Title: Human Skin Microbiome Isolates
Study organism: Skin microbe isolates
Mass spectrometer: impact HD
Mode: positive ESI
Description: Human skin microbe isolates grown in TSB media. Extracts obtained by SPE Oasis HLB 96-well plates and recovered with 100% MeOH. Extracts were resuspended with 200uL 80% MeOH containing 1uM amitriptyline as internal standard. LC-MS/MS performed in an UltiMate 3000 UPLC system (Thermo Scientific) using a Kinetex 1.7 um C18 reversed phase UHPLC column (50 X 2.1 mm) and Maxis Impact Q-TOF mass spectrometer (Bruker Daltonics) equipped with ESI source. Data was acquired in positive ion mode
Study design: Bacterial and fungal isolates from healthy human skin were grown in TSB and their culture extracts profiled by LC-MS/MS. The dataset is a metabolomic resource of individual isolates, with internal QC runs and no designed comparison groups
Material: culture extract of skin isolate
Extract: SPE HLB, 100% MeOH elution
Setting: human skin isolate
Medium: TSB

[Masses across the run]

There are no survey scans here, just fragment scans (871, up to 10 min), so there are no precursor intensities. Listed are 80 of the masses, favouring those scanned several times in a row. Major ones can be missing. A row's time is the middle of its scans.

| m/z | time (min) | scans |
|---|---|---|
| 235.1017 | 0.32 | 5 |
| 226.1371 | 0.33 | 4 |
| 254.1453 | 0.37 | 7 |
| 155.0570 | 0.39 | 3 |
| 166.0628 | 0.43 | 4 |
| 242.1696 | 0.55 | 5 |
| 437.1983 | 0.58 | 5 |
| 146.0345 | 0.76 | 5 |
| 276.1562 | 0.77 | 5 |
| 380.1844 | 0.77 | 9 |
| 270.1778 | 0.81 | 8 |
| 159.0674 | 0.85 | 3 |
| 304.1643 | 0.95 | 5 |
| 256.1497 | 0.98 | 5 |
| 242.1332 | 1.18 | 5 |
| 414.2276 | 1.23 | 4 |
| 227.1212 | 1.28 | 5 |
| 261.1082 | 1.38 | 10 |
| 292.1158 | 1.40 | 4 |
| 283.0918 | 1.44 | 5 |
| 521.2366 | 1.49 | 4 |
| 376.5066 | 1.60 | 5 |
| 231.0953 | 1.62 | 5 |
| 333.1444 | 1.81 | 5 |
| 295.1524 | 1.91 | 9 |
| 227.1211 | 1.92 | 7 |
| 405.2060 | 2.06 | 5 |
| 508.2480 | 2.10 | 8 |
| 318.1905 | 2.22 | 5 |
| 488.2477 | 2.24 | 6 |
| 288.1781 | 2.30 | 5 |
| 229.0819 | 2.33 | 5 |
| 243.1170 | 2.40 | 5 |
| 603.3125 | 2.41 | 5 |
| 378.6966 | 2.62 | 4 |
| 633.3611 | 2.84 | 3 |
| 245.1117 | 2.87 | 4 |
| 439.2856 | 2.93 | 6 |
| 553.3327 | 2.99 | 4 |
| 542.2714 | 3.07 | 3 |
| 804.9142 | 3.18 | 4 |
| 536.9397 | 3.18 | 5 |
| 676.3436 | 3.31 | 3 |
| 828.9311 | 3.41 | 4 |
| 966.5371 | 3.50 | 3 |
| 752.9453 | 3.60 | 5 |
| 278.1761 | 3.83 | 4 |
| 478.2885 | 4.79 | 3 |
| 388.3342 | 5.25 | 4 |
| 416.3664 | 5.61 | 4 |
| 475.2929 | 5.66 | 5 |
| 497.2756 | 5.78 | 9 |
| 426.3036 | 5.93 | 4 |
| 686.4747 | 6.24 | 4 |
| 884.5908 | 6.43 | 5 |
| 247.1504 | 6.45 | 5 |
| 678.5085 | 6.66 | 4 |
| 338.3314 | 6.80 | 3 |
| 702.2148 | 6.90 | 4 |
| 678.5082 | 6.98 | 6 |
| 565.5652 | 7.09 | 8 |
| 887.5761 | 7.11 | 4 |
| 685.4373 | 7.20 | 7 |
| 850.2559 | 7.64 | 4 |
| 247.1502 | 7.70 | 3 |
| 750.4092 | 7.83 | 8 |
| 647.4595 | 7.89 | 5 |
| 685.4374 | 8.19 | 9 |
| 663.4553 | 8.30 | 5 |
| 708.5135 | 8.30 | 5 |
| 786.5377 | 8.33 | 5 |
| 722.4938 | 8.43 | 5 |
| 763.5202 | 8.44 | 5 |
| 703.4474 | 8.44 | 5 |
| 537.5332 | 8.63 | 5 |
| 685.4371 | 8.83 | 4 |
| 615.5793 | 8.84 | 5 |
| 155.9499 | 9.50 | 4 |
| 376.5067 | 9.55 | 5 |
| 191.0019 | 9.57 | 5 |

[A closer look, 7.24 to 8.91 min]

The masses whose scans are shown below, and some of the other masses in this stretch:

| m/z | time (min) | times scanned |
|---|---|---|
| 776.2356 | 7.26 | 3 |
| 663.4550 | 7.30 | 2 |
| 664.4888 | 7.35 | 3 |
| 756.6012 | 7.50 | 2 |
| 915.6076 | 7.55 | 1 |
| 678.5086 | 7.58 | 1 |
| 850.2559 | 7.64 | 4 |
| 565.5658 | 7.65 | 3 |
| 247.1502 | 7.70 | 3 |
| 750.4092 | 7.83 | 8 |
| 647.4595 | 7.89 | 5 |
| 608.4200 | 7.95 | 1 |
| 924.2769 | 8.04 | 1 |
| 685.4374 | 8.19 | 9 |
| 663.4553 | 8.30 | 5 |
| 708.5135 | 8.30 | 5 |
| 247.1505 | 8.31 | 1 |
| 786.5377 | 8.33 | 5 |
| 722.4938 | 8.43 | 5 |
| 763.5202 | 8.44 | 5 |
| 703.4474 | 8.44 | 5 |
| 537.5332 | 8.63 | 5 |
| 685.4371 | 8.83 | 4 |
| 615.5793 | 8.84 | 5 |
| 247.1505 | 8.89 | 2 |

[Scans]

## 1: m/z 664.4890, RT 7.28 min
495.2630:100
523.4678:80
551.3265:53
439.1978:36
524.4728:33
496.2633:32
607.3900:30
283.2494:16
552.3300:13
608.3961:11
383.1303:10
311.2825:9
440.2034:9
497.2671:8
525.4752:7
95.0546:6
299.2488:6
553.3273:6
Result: Best ion formula, uncertain: C35H71NO8P+. Some main peaks are unassigned, so the spectrum may be mixed.

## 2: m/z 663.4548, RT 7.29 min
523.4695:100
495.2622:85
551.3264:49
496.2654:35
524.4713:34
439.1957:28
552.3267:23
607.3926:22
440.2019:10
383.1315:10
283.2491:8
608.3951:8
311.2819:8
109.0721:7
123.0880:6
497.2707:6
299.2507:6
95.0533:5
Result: [M+H]+ of C42H63O4P; best candidate, uncertain: Tris(2,4-di-tert-butylphenyl)phosphate, CC(C)(C)c1ccc(OP(=O)(Oc2ccc(C(C)(C)C)cc2C(C)(C)C)Oc2ccc(C(C)(C)C)cc2C(C)(C)C)c(C(C)(C)C)c1. Some main peaks are unassigned, so the spectrum may be mixed.

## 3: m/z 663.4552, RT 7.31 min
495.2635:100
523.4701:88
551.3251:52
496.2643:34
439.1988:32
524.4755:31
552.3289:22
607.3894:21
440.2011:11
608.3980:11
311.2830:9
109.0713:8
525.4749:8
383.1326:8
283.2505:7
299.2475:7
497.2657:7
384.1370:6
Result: [M+H]+ of C42H63O4P; best candidate, uncertain: Tris(2,4-di-tert-butylphenyl)phosphate, CC(C)(C)c1ccc(OP(=O)(Oc2ccc(C(C)(C)C)cc2C(C)(C)C)Oc2ccc(C(C)(C)C)cc2C(C)(C)C)c(C(C)(C)C)c1. Some main peaks are unassigned, so the spectrum may be mixed.

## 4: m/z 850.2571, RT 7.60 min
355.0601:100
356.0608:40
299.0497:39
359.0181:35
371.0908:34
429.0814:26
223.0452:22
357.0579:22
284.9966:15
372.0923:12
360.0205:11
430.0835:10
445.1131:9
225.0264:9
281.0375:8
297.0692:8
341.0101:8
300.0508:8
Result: Best ion formula, uncertain: C42H44NO18+. Another ion of the same compound would help confirm this.
Fragment ions:
223.0452 C7H11O8+
284.9966 C6H7NO12+•
371.0908 C23H15O5+
429.0814 C21H17O10+
445.1131 C22H21O10+

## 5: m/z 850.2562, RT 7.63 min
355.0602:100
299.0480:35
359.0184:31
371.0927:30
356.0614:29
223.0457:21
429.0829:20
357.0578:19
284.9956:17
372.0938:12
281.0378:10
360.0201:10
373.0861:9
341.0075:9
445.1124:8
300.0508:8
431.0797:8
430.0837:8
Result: Best ion formula, uncertain: C42H44NO18+. Another ion of the same compound would help confirm this.
Fragment ions:
223.0457 C7H11O8+
284.9956 C6H7NO12+•
371.0927 C23H15O5+
429.0829 C21H17O10+
445.1124 C22H21O10+

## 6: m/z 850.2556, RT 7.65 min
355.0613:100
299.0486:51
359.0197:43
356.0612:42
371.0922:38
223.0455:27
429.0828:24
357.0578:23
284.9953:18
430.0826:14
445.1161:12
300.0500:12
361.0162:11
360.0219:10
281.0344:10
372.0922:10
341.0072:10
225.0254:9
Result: Best ion formula, uncertain: C42H44NO18+. Another ion of the same compound would help confirm this.
Fragment ions:
223.0455 C7H11O8+
284.9953 C6H7NO12+•
356.0612 C14H14NO10+
371.0922 C23H15O5+
372.0922 C15H18NO10+
429.0828 C21H17O10+
430.0826 C13H20NO15+
445.1161 C25H19NO7+•

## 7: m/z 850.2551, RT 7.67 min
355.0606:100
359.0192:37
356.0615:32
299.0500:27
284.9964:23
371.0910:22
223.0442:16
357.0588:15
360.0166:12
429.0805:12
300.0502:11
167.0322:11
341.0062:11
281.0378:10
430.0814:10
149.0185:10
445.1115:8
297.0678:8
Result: Best ion formula, uncertain: C42H44NO18+. Another ion of the same compound would help confirm this.
Fragment ions:
223.0442 C7H11O8+
284.9964 C6H7NO12+•
300.0502 C15H10NO6+
360.0166 C9H12O15+•
371.0910 C23H15O5+
429.0805 C21H17O10+
430.0814 C13H20NO15+
445.1115 C22H21O10+

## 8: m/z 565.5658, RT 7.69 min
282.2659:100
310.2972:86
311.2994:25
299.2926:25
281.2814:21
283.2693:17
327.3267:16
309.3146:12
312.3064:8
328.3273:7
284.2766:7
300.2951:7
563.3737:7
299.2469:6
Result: Formula candidates: C36H73N2O2+, score 0.09. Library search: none.

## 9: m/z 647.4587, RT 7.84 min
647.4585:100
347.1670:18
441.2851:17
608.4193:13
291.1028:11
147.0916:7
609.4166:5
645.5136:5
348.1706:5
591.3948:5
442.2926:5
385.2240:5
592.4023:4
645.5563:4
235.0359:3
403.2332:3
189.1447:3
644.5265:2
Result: Precursor loses C4H8 to 591.3948. By mass alone: 147.0916 C9H11N2+. No formula scored well. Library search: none.

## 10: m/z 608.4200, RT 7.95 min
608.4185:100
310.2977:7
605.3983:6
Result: Best ion formula, uncertain: C31H64NO6P2+. A better scan would help confirm this.

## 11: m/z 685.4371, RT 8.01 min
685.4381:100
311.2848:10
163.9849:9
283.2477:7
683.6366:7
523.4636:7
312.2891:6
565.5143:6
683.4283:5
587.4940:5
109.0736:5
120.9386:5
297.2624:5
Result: Composition C42H63NaO4P+; not identified further. Another ion of the same compound would help confirm this.

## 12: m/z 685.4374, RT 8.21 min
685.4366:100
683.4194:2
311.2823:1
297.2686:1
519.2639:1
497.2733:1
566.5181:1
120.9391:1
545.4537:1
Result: Composition C42H63NaO4P+; not identified further. Another ion of the same compound would help confirm this.

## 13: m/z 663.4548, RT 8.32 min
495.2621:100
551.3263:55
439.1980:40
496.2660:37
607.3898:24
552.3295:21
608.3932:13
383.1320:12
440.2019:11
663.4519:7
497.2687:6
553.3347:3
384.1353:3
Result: Composition C42H64O4P+; not identified further. A better scan would help confirm this.

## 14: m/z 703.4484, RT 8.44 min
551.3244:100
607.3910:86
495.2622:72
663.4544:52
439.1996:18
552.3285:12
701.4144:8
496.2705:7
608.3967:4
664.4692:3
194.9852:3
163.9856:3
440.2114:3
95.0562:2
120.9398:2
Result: Best ion formula, uncertain: C42H65NaO5P+.
Fragment ions:
439.1996 C24H33NaO4P+
495.2622 C28H41NaO4P+
551.3244 C32H49NaO4P+
607.3910 C38H56O4P+ loss of C4H9NaO
663.4544 C42H64O4P+ loss of HNaO

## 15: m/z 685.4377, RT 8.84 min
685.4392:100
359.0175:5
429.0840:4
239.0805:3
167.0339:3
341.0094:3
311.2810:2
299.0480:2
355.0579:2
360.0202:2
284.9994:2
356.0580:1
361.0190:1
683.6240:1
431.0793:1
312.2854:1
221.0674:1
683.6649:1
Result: Best ion formula, uncertain: C42H63NaO4P+. Another ion of the same compound would help confirm this.

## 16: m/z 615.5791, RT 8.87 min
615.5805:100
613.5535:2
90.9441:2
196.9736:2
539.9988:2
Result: Likely inorganic or metal-containing ion.

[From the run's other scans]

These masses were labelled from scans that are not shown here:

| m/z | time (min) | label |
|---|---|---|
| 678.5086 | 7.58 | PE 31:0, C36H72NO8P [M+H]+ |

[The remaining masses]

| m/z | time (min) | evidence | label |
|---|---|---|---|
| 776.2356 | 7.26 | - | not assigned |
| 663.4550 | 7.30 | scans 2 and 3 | tentatively Tris(2,4-di-tert-butylphenyl)phosphate, C42H63O4P [M+H]+ (the spectrum may be mixed), usually a lab contaminant |
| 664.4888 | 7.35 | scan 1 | tentatively C35H71NO8P+ (the spectrum may be mixed) |
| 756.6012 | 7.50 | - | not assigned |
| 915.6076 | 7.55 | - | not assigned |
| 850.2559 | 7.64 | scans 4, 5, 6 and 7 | tentatively C42H44NO18+ |
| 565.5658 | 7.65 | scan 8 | not assigned |
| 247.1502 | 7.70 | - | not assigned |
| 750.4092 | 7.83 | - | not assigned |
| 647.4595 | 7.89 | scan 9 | not assigned |
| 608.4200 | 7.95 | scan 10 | tentatively C31H64NO6P2+ |
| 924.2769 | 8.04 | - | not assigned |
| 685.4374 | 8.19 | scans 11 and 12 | probably C42H63NaO4P+ |
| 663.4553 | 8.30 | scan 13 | probably C42H64O4P+ |
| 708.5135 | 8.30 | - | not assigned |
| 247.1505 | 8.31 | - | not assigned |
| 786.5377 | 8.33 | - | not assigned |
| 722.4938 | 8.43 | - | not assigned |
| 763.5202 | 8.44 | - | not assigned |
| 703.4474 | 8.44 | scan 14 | tentatively C42H65NaO5P+ |
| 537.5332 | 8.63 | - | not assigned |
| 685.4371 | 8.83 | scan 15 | tentatively C42H63NaO4P+ |
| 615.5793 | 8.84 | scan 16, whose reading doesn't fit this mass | not assigned |
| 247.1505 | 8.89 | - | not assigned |